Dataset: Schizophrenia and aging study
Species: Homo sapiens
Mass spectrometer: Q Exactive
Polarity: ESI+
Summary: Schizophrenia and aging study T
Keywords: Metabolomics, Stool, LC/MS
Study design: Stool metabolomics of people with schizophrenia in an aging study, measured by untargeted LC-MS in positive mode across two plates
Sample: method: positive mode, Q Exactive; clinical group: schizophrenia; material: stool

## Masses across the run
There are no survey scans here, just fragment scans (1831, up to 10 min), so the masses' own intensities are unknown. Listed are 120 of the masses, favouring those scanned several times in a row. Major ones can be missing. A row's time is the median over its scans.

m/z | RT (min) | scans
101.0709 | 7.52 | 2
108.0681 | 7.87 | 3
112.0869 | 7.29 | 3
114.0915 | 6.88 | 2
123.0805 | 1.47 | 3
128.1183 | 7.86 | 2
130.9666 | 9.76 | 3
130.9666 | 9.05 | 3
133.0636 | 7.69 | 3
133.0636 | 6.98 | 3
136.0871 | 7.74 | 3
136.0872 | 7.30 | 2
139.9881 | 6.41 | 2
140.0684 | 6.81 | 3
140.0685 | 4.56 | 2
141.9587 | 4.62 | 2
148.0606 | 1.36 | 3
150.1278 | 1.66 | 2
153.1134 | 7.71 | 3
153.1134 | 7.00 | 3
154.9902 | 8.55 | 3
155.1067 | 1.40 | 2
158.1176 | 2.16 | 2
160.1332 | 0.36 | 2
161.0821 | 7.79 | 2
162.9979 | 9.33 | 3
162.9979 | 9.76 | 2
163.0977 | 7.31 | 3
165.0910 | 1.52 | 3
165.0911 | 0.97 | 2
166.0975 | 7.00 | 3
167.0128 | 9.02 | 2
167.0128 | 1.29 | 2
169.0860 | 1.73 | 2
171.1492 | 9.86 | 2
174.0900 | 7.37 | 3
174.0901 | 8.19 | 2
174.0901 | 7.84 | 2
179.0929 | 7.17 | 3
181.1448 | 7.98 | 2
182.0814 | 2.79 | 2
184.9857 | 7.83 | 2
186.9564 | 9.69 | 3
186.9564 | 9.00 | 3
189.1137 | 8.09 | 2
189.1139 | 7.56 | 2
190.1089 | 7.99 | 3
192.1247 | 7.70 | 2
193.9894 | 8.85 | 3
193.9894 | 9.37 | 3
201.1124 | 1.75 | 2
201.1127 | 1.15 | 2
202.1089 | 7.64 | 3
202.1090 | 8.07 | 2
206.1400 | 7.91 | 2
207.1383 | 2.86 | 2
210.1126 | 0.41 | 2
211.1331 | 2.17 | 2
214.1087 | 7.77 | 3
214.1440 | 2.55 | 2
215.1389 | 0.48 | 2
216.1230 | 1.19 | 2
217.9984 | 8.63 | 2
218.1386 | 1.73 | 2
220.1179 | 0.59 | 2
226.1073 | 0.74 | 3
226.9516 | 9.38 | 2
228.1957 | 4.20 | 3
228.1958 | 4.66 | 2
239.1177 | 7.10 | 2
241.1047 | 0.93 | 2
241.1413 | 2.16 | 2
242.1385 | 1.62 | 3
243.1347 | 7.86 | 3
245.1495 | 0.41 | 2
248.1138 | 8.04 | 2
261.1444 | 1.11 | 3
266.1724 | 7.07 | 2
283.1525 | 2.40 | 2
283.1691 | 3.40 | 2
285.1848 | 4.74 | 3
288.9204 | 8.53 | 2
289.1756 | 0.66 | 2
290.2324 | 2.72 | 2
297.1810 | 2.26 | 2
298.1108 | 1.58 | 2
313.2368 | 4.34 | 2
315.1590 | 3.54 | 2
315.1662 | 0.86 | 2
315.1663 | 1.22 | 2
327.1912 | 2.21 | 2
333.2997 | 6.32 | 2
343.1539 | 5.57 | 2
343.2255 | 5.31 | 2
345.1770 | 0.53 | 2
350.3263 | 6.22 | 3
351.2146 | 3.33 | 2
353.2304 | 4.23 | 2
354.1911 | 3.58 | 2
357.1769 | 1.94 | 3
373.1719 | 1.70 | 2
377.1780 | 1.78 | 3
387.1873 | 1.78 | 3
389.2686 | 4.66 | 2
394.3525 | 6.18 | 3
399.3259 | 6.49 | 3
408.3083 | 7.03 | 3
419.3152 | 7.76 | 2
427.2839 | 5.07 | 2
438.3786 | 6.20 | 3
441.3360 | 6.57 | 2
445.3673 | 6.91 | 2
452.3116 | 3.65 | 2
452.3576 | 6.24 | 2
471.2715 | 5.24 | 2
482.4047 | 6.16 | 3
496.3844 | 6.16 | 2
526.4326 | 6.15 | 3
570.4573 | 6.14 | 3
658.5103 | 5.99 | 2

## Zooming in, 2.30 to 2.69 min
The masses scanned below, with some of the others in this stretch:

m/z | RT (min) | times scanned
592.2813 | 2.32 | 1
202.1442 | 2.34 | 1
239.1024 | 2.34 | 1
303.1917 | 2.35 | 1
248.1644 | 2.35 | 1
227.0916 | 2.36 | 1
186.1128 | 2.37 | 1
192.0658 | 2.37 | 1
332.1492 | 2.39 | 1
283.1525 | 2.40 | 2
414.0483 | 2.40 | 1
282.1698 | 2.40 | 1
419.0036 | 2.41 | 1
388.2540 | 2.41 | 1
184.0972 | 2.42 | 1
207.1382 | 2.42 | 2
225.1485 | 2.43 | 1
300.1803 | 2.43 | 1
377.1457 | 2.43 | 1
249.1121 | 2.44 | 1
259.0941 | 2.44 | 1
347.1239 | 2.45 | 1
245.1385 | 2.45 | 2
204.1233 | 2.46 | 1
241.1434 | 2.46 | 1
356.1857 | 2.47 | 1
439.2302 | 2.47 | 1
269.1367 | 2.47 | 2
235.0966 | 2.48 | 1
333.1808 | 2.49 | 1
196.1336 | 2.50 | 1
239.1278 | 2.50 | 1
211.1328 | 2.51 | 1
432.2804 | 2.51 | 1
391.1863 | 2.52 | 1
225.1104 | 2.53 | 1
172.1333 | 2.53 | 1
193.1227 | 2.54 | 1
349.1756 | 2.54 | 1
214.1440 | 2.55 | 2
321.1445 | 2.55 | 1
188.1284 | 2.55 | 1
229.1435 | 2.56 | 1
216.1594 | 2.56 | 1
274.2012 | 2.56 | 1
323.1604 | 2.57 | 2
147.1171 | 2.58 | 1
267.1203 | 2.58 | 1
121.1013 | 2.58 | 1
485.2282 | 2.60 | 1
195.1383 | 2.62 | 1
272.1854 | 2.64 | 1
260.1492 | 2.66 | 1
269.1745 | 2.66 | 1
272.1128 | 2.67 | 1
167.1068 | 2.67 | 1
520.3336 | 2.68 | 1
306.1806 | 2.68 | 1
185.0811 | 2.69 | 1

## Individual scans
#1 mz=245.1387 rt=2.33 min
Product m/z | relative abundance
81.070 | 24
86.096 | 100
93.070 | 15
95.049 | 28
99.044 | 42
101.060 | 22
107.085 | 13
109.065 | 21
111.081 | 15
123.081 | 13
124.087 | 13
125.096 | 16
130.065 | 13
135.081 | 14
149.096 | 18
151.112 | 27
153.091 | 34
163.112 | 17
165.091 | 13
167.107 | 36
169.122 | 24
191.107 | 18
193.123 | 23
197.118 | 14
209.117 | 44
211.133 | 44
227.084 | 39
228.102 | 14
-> Losses from the precursor: 2 H2O to 209.117, 3 H2O to 191.107. Fragments with one fitting formula: 169.122 C10H17O2+, 167.107 C10H15O2+, 153.091 C9H13O2+, 151.112 C10H15O+, 130.065 C9H8N+, 125.096 C8H13O+, 124.087 C6H10N3+, 123.081 C8H11O+, 111.081 C7H11O+, 109.065 C7H9O+, 107.085 C8H11+, 101.060 C5H9O2+, 99.044 C5H7O2+, 95.049 C6H7O+, 93.070 C7H9+, 86.096 C5H12N+, 81.070 C6H9+. Commonly read as 86.096 (leucine or isoleucine immonium), though other structures fit. Formula: undetermined. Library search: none.

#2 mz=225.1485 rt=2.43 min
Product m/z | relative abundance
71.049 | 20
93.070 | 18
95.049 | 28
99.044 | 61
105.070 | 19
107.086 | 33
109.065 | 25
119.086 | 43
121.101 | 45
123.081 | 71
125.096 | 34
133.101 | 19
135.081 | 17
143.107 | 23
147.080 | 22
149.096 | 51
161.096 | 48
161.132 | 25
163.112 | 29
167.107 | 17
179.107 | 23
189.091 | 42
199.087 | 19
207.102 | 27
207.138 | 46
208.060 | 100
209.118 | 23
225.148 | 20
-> Ion C13H21O3+, likely [M+H]+ of C13H20O3; structure open.
Peak assignments: m/z 71.049 C4H7O+; m/z 93.070 C7H9+; m/z 95.049 C6H7O+; m/z 99.044 C5H7O2+; m/z 105.070 C8H9+; m/z 107.086 C8H11+; m/z 109.065 C7H9O+; m/z 119.086 C9H11+; m/z 121.101 C9H13+; m/z 123.081 C8H11O+; m/z 125.096 C8H13O+; m/z 133.101 C10H13+ (C3H8O3 lost); m/z 135.081 C9H11O+ (C4H10O2 lost); m/z 143.107 C8H15O2+ (C5H6O lost); m/z 147.080 C10H11O+; m/z 149.096 C10H13O+ (C3H8O2 lost); m/z 161.096 C11H13O+; m/z 161.132 C12H17+ (CH2O2 + H2O lost); m/z 163.112 C11H15O+ (C2H6O2 lost); m/z 167.107 C10H15O2+ (C3H6O lost); m/z 179.107 C11H15O2+ (C2H6O lost); m/z 207.138 C13H19O2+ (H2O lost); m/z 209.118 C12H17O3+ (CH4 lost); m/z 225.148 C13H21O3+ (precursor)

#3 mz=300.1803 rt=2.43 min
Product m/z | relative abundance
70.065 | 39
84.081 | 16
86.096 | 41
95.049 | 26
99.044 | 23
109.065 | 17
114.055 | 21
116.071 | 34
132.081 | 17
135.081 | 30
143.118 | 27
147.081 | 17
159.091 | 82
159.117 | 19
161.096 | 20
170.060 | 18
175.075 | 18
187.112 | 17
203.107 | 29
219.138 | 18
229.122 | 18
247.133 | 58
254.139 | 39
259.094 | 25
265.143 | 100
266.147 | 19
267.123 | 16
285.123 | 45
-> Composition C15H26NO5+; not identified further.
Peak assignments: m/z 95.049 C6H7O+; m/z 99.044 C5H7O2+; m/z 109.065 C7H9O+; m/z 135.081 C9H11O+; m/z 147.081 C10H11O+; m/z 159.117 C12H15+; m/z 187.112 C13H15O+; m/z 203.107 C13H15O2+; m/z 219.138 C14H19O2+; m/z 229.122 C15H17O2+; m/z 247.133 C15H19O3+ (2 H2O + NH3 lost); m/z 254.139 C13H20NO4+ (C2H6O lost); m/z 265.143 C15H21O4+ (H2O + NH3 lost)

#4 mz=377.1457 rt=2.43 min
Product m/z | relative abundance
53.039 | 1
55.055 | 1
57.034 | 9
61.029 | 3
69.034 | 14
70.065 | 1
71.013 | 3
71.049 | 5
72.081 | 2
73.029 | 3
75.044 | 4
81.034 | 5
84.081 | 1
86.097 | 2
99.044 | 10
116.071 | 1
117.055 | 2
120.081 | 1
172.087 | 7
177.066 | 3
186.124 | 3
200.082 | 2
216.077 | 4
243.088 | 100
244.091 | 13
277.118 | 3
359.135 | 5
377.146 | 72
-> Level 2: Riboflavin | C17H20N4O6 | [M+H]+ | Cc1cc2nc3c(=O)[nH]c(=O)nc-3n(CC(O)C(O)C(O)CO)c2cc1C A positional isomer or stereoisomer could give the same spectrum.
Peak assignments: m/z 53.039 C4H5+; m/z 57.034 C3H5O+; m/z 61.029 C2H5O2+; m/z 69.034 C4H5O+; m/z 71.013 C3H3O2+; m/z 71.049 C4H7O+; m/z 73.029 C3H5O2+; m/z 75.044 C3H7O2+; m/z 81.034 C5H5O+; m/z 99.044 C5H7O2+; m/z 117.055 C5H9O3+; m/z 172.087 C10H10N3+; m/z 200.082 C11H10N3O+; m/z 216.077 C11H10N3O2+; m/z 243.088 C12H11N4O2+; m/z 359.135 C17H19N4O5+ (H2O lost); m/z 377.146 C17H21N4O6+ (precursor)

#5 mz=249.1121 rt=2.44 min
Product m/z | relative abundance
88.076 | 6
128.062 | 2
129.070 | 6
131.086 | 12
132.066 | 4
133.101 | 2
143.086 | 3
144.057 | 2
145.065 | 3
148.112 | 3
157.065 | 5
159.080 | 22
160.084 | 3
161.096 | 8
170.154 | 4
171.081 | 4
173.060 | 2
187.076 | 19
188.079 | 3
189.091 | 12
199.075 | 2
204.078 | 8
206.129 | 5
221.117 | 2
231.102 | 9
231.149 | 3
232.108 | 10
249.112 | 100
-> Composition C14H17O4+; not identified further.
Peak assignments: m/z 128.062 C10H8+•; m/z 129.070 C10H9+; m/z 131.086 C10H11+; m/z 133.101 C10H13+; m/z 143.086 C11H11+; m/z 145.065 C10H9O+; m/z 157.065 C11H9O+ (C3H8O3 lost); m/z 159.080 C11H11O+ (C3H6O3 lost); m/z 161.096 C11H13O+ (C3H4O3 lost); m/z 171.081 C12H11O+ (C2H6O3 lost); m/z 173.060 C11H9O2+ (C3H8O2 lost); m/z 187.076 C12H11O2+ (C2H6O2 lost); m/z 189.091 C12H13O2+ (C2H4O2 lost); m/z 199.075 C13H11O2+; m/z 204.078 C12H12O3+•; m/z 221.117 C13H17O3+ (CO lost); m/z 231.102 C14H15O3+ (H2O lost); m/z 249.112 C14H17O4+ (precursor)

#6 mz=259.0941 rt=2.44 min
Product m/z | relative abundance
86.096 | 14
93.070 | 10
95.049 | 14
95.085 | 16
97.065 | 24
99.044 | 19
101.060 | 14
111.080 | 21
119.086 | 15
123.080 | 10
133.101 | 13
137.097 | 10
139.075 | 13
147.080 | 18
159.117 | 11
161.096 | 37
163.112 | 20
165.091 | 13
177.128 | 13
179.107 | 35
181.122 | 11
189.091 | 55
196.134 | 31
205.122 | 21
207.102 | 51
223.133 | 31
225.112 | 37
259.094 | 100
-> Fragments with one fitting formula: 165.091 C10H13O2+, 163.112 C11H15O+, 159.117 C12H15+, 139.075 C8H11O2+, 137.097 C9H13O+, 133.101 C10H13+, 123.080 C8H11O+, 119.086 C9H11+, 111.080 C7H11O+, 101.060 C5H9O2+, 99.044 C5H7O2+, 97.065 C6H9O+, 95.085 C7H11+, 95.049 C6H7O+, 93.070 C7H9+, 86.096 C5H12N+. Commonly read as 86.096 (leucine or isoleucine immonium), though other structures fit. Formula: undetermined. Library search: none.

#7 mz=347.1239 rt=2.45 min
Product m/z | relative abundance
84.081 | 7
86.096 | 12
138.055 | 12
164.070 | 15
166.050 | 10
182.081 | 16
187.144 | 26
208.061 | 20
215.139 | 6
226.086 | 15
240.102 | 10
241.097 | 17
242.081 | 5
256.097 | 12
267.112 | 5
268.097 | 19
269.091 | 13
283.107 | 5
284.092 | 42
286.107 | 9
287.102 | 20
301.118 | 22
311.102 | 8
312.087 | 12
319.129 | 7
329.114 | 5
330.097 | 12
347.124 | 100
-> Tentative composition C17H19N2O6+.
Peak assignments: m/z 84.081 C5H10N+; m/z 86.096 C5H12N+; m/z 138.055 C7H8NO2+; m/z 164.070 C9H10NO2+; m/z 166.050 C8H8NO3+; m/z 182.081 C9H12NO3+; m/z 208.061 C10H10NO4+; m/z 226.086 C14H12NO2+; m/z 240.102 C15H14NO2+; m/z 241.097 C14H13N2O2+; m/z 242.081 C14H12NO3+; m/z 256.097 C15H14NO3+ (C2H5NO3 lost); m/z 267.112 C16H15N2O2+ (CH4O4 lost); m/z 268.097 C16H14NO3+ (CH5NO3 lost); m/z 269.091 C15H13N2O3+ (C2H6O3 lost); m/z 283.107 C16H15N2O3+ (CH2O2 + H2O lost); m/z 284.092 C16H14NO4+ (CH5NO2 lost); m/z 286.107 C16H16NO4+ (CH3NO2 lost); m/z 287.102 C15H15N2O4+ (C2H4O2 lost); m/z 301.118 C16H17N2O4+ (CH2O2 lost); m/z 311.102 C17H15N2O4+ (2 H2O lost); m/z 312.087 C17H14NO5+ (H2O + NH3 lost); m/z 319.129 C16H19N2O5+ (CO lost); m/z 329.114 C17H17N2O5+ (H2O lost); m/z 330.097 C17H16NO6+ (NH3 lost); m/z 347.124 C17H19N2O6+ (precursor)

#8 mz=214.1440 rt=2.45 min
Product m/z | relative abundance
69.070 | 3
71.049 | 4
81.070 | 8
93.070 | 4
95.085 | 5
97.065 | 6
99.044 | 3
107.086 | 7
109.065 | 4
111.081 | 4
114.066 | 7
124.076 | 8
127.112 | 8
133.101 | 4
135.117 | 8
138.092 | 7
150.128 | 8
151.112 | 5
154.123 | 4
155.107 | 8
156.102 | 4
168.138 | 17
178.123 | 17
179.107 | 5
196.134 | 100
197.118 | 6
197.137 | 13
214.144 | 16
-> Composition C11H20NO3+; not identified further.
Peak assignments: m/z 71.049 C4H7O+; m/z 81.070 C6H9+; m/z 95.085 C7H11+; m/z 97.065 C6H9O+; m/z 107.086 C8H11+; m/z 109.065 C7H9O+; m/z 124.076 C7H10NO+ (C4H10O2 lost); m/z 127.112 C8H15O+ (C3H5NO2 lost); m/z 135.117 C10H15+ (CH5NO3 lost); m/z 138.092 C8H12NO+ (C3H8O2 lost); m/z 150.128 C10H16N+ (CH2O2 + H2O lost); m/z 151.112 C10H15O+ (CH5NO2 lost); m/z 155.107 C9H15O2+ (C2H5NO lost); m/z 168.138 C10H18NO+ (CH2O2 lost); m/z 178.123 C11H16NO+ (2 H2O lost); m/z 179.107 C11H15O2+ (H2O + NH3 lost); m/z 196.134 C11H18NO2+ (H2O lost); m/z 197.118 C11H17O3+ (NH3 lost); m/z 214.144 C11H20NO3+ (precursor)

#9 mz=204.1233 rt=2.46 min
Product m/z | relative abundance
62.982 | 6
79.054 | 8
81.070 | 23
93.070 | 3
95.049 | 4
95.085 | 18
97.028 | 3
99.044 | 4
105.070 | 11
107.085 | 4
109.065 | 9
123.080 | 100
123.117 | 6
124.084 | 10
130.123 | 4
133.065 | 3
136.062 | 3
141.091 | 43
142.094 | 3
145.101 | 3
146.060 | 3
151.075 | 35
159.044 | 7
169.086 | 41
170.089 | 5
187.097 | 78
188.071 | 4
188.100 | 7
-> Ion C9H18NO4+, likely [M+NH4]+ of C9H14O4; structure open.
Peak assignments: m/z 79.054 C6H7+; m/z 81.070 C6H9+; m/z 95.085 C7H11+; m/z 105.070 C8H9+; m/z 109.065 C7H9O+; m/z 123.080 C8H11O+; m/z 141.091 C8H13O2+ (CH5NO2 lost); m/z 151.075 C9H11O2+ (2 H2O + NH3 lost); m/z 169.086 C9H13O3+ (H2O + NH3 lost); m/z 187.097 C9H15O4+ (NH3 lost)

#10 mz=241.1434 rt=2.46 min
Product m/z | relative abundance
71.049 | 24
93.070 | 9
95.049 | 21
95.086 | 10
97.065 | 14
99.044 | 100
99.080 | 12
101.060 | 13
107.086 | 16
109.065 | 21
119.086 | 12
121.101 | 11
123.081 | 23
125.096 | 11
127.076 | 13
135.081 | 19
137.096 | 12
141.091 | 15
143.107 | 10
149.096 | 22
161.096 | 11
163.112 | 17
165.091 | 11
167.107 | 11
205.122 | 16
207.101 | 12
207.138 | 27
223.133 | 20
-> Composition C13H21O4+; not identified further.
Peak assignments: m/z 71.049 C4H7O+; m/z 93.070 C7H9+; m/z 95.049 C6H7O+; m/z 95.086 C7H11+; m/z 97.065 C6H9O+; m/z 99.044 C5H7O2+; m/z 99.080 C6H11O+; m/z 101.060 C5H9O2+; m/z 107.086 C8H11+; m/z 109.065 C7H9O+; m/z 119.086 C9H11+; m/z 121.101 C9H13+; m/z 123.081 C8H11O+; m/z 125.096 C8H13O+; m/z 127.076 C7H11O2+; m/z 135.081 C9H11O+; m/z 137.096 C9H13O+; m/z 141.091 C8H13O2+; m/z 143.107 C8H15O2+ (C5H6O2 lost); m/z 149.096 C10H13O+ (C3H8O3 lost); m/z 161.096 C11H13O+; m/z 163.112 C11H15O+ (C2H6O3 lost); m/z 165.091 C10H13O2+ (C3H8O2 lost); m/z 167.107 C10H15O2+ (C3H6O2 lost); m/z 205.122 C13H17O2+ (2 H2O lost); m/z 207.101 C12H15O3+; m/z 223.133 C13H19O3+ (H2O lost)

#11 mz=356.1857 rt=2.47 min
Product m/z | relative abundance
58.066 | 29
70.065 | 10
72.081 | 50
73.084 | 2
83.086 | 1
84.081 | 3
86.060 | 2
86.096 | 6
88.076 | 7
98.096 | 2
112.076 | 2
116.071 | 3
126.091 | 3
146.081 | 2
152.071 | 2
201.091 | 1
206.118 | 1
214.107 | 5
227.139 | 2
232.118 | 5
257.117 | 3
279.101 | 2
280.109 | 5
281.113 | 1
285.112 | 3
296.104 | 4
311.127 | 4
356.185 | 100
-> Composition C21H26NO4+; not identified further.
Peak assignments: m/z 58.066 C3H8N+; m/z 70.065 C4H8N+; m/z 72.081 C4H10N+; m/z 84.081 C5H10N+; m/z 86.060 C4H8NO+; m/z 86.096 C5H12N+; m/z 88.076 C4H10NO+; m/z 98.096 C6H12N+; m/z 116.071 C5H10NO2+; m/z 126.091 C7H12NO+; m/z 214.107 C10H16NO4+; m/z 257.117 C16H17O3+ (C5H9NO lost); m/z 279.101 C18H15O3+; m/z 280.109 C18H16O3+•; m/z 285.112 C17H17O4+ (C4H9N lost); m/z 311.127 C19H19O4+ (C2H7N lost); m/z 356.185 C21H26NO4+ (precursor)

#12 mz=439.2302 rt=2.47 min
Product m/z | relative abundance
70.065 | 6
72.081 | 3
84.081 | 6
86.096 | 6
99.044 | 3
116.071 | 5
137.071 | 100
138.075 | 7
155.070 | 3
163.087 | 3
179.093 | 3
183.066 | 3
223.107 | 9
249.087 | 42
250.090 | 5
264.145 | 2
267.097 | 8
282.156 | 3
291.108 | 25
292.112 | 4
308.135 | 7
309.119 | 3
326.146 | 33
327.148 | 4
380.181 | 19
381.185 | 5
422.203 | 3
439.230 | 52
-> Fragments with one fitting formula: 137.071 C7H9N2O+, 116.071 C5H10NO2+, 86.096 C5H12N+, 84.081 C5H10N+, 70.065 C4H8N+. Candidate ion formulas, none certain: C19H31N6O6+ 0.26. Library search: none.

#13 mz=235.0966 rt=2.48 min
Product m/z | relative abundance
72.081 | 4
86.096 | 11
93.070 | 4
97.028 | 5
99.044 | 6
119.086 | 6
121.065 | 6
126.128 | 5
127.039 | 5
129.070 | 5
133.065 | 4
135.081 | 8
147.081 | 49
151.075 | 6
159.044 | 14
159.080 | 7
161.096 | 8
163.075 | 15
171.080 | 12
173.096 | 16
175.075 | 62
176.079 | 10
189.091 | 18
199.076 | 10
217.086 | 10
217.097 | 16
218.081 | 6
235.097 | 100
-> Level 4: C13H15O4+.
Peak assignments: m/z 93.070 C7H9+; m/z 97.028 C5H5O2+; m/z 99.044 C5H7O2+; m/z 119.086 C9H11+; m/z 121.065 C8H9O+; m/z 127.039 C6H7O3+; m/z 129.070 C10H9+; m/z 133.065 C9H9O+; m/z 135.081 C9H11O+; m/z 147.081 C10H11O+ (C3H4O3 lost); m/z 151.075 C9H11O2+ (C4H4O2 lost); m/z 159.044 C10H7O2+ (C3H8O2 lost); m/z 159.080 C11H11O+ (C2H4O3 lost); m/z 161.096 C11H13O+ (C2H2O3 lost); m/z 163.075 C10H11O2+ (C3H4O2 lost); m/z 171.080 C12H11O+ (CH2O2 + H2O lost); m/z 173.096 C12H13O+ (CH2O3 lost); m/z 175.075 C11H11O2+ (C2H4O2 lost); m/z 189.091 C12H13O2+ (CH2O2 lost); m/z 199.076 C13H11O2+ (2 H2O lost); m/z 217.086 C13H13O3+ (H2O lost); m/z 235.097 C13H15O4+ (precursor)

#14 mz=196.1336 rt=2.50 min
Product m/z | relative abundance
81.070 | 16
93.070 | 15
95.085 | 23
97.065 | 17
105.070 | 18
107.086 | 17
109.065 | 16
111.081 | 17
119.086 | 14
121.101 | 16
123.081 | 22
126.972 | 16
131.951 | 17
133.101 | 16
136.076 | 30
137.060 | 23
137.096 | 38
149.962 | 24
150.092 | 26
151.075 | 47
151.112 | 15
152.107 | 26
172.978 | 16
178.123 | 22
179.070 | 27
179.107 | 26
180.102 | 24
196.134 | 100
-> Composition C11H18NO2+; not identified further.
Peak assignments: m/z 81.070 C6H9+; m/z 93.070 C7H9+; m/z 95.085 C7H11+; m/z 97.065 C6H9O+ (C5H9NO lost); m/z 105.070 C8H9+ (C3H9NO2 lost); m/z 107.086 C8H11+ (C3H7NO2 lost); m/z 109.065 C7H9O+ (C4H9NO lost); m/z 111.081 C7H11O+ (C4H7NO lost); m/z 119.086 C9H11+ (C2H7NO2 lost); m/z 121.101 C9H13+ (C2H5NO2 lost); m/z 123.081 C8H11O+ (C3H7NO lost); m/z 133.101 C10H13+ (CH5NO2 lost); m/z 136.076 C8H10NO+ (C3H8O lost); m/z 137.060 C8H9O2+ (C3H9N lost); m/z 137.096 C9H13O+ (C2H5NO lost); m/z 150.092 C9H12NO+ (C2H6O lost); m/z 151.075 C9H11O2+ (C2H7N lost); m/z 151.112 C10H15O+ (CH3NO lost); m/z 152.107 C9H14NO+ (C2H4O lost); m/z 178.123 C11H16NO+ (H2O lost); m/z 179.107 C11H15O2+ (NH3 lost); m/z 180.102 C10H14NO2+ (CH4 lost); m/z 196.134 C11H18NO2+ (precursor)

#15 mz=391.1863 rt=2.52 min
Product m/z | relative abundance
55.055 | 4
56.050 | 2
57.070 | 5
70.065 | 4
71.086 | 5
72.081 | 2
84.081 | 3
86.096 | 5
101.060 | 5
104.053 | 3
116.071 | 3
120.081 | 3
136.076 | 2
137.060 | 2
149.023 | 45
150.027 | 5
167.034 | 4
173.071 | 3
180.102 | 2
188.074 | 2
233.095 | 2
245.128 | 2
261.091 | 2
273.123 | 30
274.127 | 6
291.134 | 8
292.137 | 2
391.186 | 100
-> Ion C20H27N2O6+; neutral C20H26N2O6, RDBE 9; structure open.
Peak assignments: m/z 55.055 C4H7+; m/z 56.050 C3H6N+; m/z 57.070 C4H9+; m/z 70.065 C4H8N+; m/z 71.086 C5H11+; m/z 72.081 C4H10N+; m/z 84.081 C5H10N+; m/z 86.096 C5H12N+; m/z 101.060 C5H9O2+; m/z 116.071 C5H10NO2+; m/z 120.081 C8H10N+; m/z 149.023 C8H5O3+; m/z 167.034 C8H7O4+; m/z 173.071 C10H9N2O+; m/z 180.102 C10H14NO2+; m/z 245.128 C14H17N2O2+; m/z 261.091 C18H13O2+; m/z 273.123 C15H17N2O3+; m/z 291.134 C15H19N2O4+; m/z 391.186 C20H27N2O6+ (precursor)

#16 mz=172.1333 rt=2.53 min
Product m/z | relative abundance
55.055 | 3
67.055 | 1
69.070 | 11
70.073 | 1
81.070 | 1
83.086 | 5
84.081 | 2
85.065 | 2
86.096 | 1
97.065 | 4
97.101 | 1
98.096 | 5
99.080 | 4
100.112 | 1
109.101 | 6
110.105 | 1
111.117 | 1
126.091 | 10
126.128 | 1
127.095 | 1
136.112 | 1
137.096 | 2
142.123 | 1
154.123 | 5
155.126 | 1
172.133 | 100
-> Composition C9H18NO2+; not identified further. Possibly formed in the source.
Peak assignments: m/z 55.055 C4H7+; m/z 67.055 C5H7+; m/z 69.070 C5H9+; m/z 81.070 C6H9+ (C3H9NO2 lost); m/z 83.086 C6H11+ (C3H7NO2 lost); m/z 84.081 C5H10N+ (C4H8O2 lost); m/z 85.065 C5H9O+ (C4H9NO lost); m/z 86.096 C5H12N+ (C4H6O2 lost); m/z 97.065 C6H9O+ (C3H9NO lost); m/z 97.101 C7H13+ (C2H5NO2 lost); m/z 98.096 C6H12N+ (C3H6O2 lost); m/z 99.080 C6H11O+ (C3H7NO lost); m/z 100.112 C6H14N+ (C3H4O2 lost); m/z 109.101 C8H13+ (CH5NO2 lost); m/z 111.117 C8H15+ (CH3NO2 lost); m/z 126.091 C7H12NO+ (C2H6O lost); m/z 126.128 C8H16N+ (CH2O2 lost); m/z 136.112 C9H14N+ (2 H2O lost); m/z 137.096 C9H13O+ (H2O + NH3 lost); m/z 142.123 C8H16NO+ (CH2O lost); m/z 154.123 C9H16NO+ (H2O lost); m/z 172.133 C9H18NO2+ (precursor)

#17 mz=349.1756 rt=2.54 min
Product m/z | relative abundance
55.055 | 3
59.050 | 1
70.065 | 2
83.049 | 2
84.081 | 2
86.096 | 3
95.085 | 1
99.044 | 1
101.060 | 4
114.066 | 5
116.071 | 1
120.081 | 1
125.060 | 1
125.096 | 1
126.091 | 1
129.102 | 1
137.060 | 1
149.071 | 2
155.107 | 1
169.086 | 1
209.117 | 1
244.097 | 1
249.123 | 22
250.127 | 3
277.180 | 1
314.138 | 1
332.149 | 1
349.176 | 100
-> Likely Enalaprilat, CC(NC(CCc1ccccc1)C(=O)O)C(=O)N1CCCC1C(=O)O or a close isomer (C18H24N2O5, [M+H]+). Likely class: Carboxylic acids and derivatives. A better scan would help confirm this.
Peak assignments: m/z 55.055 C4H7+; m/z 70.065 C4H8N+; m/z 83.049 C5H7O+; m/z 84.081 C5H10N+; m/z 86.096 C5H12N+; m/z 101.060 C5H9O2+; m/z 126.091 C7H12NO+; m/z 149.071 C8H9N2O+; m/z 209.117 C12H17O3+; m/z 249.123 C13H17N2O3+; m/z 277.180 C17H25O3+ (CN2O2 lost); m/z 314.138 C18H20NO4+ (H2O + NH3 lost); m/z 332.149 C18H22NO5+ (NH3 lost); m/z 349.176 C18H25N2O5+ (precursor)

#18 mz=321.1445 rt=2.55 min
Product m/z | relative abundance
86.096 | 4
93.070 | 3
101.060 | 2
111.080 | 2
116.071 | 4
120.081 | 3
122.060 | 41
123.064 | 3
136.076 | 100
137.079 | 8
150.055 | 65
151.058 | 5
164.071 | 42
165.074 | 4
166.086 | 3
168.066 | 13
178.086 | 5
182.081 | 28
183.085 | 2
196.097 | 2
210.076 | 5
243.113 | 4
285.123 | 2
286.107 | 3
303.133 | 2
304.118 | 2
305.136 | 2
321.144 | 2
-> Tentative composition C16H21N2O5+. This ion alone may not settle the call.
Peak assignments: m/z 86.096 C5H12N+; m/z 116.071 C5H10NO2+; m/z 122.060 C7H8NO+; m/z 136.076 C8H10NO+; m/z 150.055 C8H8NO2+; m/z 164.071 C9H10NO2+; m/z 168.066 C8H10NO3+; m/z 178.086 C10H12NO2+; m/z 182.081 C9H12NO3+; m/z 210.076 C10H12NO4+; m/z 321.144 C16H21N2O5+ (precursor)

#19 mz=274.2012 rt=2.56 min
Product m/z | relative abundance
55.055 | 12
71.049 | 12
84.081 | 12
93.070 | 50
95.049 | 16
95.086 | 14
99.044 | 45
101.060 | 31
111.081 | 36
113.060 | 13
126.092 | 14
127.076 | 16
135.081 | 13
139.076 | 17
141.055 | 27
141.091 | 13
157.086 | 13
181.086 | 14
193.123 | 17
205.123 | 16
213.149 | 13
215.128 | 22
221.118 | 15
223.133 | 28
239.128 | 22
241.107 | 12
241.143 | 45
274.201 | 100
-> Tentative composition C14H28NO4+.
Peak assignments: m/z 55.055 C4H7+; m/z 71.049 C4H7O+; m/z 84.081 C5H10N+; m/z 93.070 C7H9+; m/z 95.049 C6H7O+; m/z 95.086 C7H11+; m/z 99.044 C5H7O2+; m/z 101.060 C5H9O2+; m/z 111.081 C7H11O+; m/z 113.060 C6H9O2+; m/z 126.092 C7H12NO+; m/z 127.076 C7H11O2+; m/z 135.081 C9H11O+; m/z 139.076 C8H11O2+; m/z 141.055 C7H9O3+; m/z 141.091 C8H13O2+; m/z 157.086 C8H13O3+; m/z 193.123 C12H17O2+; m/z 213.149 C12H21O3+ (C2H7NO lost); m/z 215.128 C11H19O4+ (C3H9N lost); m/z 274.201 C14H28NO4+ (precursor)

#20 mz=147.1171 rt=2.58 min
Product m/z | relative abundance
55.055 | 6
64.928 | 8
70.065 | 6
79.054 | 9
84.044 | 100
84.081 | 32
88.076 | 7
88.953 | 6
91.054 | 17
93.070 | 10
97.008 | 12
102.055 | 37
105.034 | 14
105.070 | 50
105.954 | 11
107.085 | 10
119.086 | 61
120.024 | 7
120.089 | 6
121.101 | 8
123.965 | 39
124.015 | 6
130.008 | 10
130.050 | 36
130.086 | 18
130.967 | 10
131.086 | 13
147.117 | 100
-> Losses from the precursor: C2H4 to 119.086, C3H6 to 105.070, C4H8 to 91.054. Fragments with one fitting formula: 131.086 C10H11+, 121.101 C9H13+, 119.086 C9H11+, 107.085 C8H11+, 105.070 C8H9+, 93.070 C7H9+, 91.054 C7H7+, 79.054 C6H7+, 55.055 C4H7+. Commonly read as 91.054 (benzyl or tropylium), though other structures fit. Formula: undetermined. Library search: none.

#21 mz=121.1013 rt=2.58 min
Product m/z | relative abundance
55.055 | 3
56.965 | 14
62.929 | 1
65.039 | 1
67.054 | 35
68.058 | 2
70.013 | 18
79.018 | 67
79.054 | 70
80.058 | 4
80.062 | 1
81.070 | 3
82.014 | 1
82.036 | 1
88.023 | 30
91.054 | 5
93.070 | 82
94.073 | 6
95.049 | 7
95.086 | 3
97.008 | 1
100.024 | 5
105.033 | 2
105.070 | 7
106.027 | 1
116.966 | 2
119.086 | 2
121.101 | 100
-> Composition C9H13+; not identified further.
Peak assignments: m/z 55.055 C4H7+ (C5H6 lost); m/z 67.054 C5H7+ (C4H6 lost); m/z 79.054 C6H7+ (C3H6 lost); m/z 91.054 C7H7+ (C2H6 lost); m/z 93.070 C7H9+ (C2H4 lost); m/z 105.070 C8H9+ (CH4 lost); m/z 121.101 C9H13+ (precursor)

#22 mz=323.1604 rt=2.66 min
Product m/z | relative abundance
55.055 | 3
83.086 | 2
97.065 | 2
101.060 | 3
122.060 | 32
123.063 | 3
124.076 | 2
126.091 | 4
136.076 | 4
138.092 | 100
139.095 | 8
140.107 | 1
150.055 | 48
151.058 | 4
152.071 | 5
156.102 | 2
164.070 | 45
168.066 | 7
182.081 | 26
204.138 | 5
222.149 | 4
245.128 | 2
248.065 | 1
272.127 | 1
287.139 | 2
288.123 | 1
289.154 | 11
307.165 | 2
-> Ion C16H23N2O5+, likely [M+H]+ of C16H22N2O5; structure open. A better scan would help confirm this.
Peak assignments: m/z 122.060 C7H8NO+; m/z 136.076 C8H10NO+; m/z 138.092 C8H12NO+; m/z 150.055 C8H8NO2+; m/z 152.071 C8H10NO2+; m/z 164.070 C9H10NO2+; m/z 168.066 C8H10NO3+; m/z 182.081 C9H12NO3+; m/z 204.138 C13H18NO+

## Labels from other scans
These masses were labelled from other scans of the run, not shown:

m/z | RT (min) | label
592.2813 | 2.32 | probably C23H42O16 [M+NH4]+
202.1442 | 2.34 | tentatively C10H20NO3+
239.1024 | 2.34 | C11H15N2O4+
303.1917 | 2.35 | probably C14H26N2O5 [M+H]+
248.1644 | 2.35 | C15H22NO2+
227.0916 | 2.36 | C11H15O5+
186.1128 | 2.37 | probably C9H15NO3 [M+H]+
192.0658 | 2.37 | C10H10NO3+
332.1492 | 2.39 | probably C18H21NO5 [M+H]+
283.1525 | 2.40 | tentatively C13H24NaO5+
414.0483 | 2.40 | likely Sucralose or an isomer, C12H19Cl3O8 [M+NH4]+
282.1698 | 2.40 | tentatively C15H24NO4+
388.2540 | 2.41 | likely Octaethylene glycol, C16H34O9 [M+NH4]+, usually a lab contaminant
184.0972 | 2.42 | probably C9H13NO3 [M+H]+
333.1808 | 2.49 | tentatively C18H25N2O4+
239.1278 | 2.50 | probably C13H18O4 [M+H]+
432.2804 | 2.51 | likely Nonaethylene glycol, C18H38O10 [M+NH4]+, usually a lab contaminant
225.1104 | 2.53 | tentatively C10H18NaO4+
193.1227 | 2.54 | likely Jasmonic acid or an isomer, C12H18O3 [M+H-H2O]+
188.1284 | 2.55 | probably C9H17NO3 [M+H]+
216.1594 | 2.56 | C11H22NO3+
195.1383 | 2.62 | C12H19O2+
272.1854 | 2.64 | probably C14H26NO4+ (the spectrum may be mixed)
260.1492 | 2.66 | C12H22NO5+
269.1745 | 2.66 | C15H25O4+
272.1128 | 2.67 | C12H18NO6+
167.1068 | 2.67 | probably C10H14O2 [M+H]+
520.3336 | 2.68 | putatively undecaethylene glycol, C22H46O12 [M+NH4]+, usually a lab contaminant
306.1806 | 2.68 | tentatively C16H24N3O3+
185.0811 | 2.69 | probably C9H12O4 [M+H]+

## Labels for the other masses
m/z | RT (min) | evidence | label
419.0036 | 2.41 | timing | probably [M+Na]+ of the molecule that gives 414.0483 (likely Sucralose or an isomer)
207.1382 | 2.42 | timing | probably [M+H-H2O]+ of the molecule that gives 225.1485 (C13H20O3)
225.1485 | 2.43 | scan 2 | probably C13H20O3 [M+H]+
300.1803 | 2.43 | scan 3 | C15H26NO5+
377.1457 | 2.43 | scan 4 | putatively Riboflavin, C17H20N4O6 [M+H]+
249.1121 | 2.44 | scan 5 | C14H17O4+
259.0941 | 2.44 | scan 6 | unassigned
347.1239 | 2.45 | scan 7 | tentatively C17H19N2O6+
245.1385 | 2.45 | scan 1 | unassigned
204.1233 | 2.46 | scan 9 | probably C9H14O4 [M+NH4]+
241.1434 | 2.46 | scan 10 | C13H21O4+
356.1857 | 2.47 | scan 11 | C21H26NO4+
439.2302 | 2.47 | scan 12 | unassigned
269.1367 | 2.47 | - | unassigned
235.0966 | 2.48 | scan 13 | C13H15O4+
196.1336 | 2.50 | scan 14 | C11H18NO2+
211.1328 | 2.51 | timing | probably [M+H]+ of the molecule that gives 193.1227 (likely Jasmonic acid or an isomer)
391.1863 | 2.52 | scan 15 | C20H27N2O6+
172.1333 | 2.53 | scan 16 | C9H18NO2+
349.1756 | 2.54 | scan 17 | likely Enalaprilat or an isomer, C18H24N2O5 [M+H]+
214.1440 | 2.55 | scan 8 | C11H20NO3+
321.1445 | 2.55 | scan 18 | tentatively C16H21N2O5+
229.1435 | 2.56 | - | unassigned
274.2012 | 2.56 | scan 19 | tentatively C14H28NO4+
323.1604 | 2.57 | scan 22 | probably C16H22N2O5 [M+H]+
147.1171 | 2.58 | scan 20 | unassigned
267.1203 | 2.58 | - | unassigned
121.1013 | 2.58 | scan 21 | C9H13+
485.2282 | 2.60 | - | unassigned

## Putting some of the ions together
- At 2.40 min, 2 masses probably come from one molecule, likely Sucralose or an isomer (C12H19Cl3O8): 414.0483 [M+NH4]+ and 419.0036 [M+Na]+.
- At 2.43 min, 2 masses probably come from one molecule, C13H20O3: 225.1485 [M+H]+ and 207.1382 [M+H-H2O]+.
- At 2.54 min, 2 masses probably come from one molecule, likely Jasmonic acid or an isomer (C12H18O3): 193.1227 [M+H-H2O]+ and 211.1328 [M+H]+.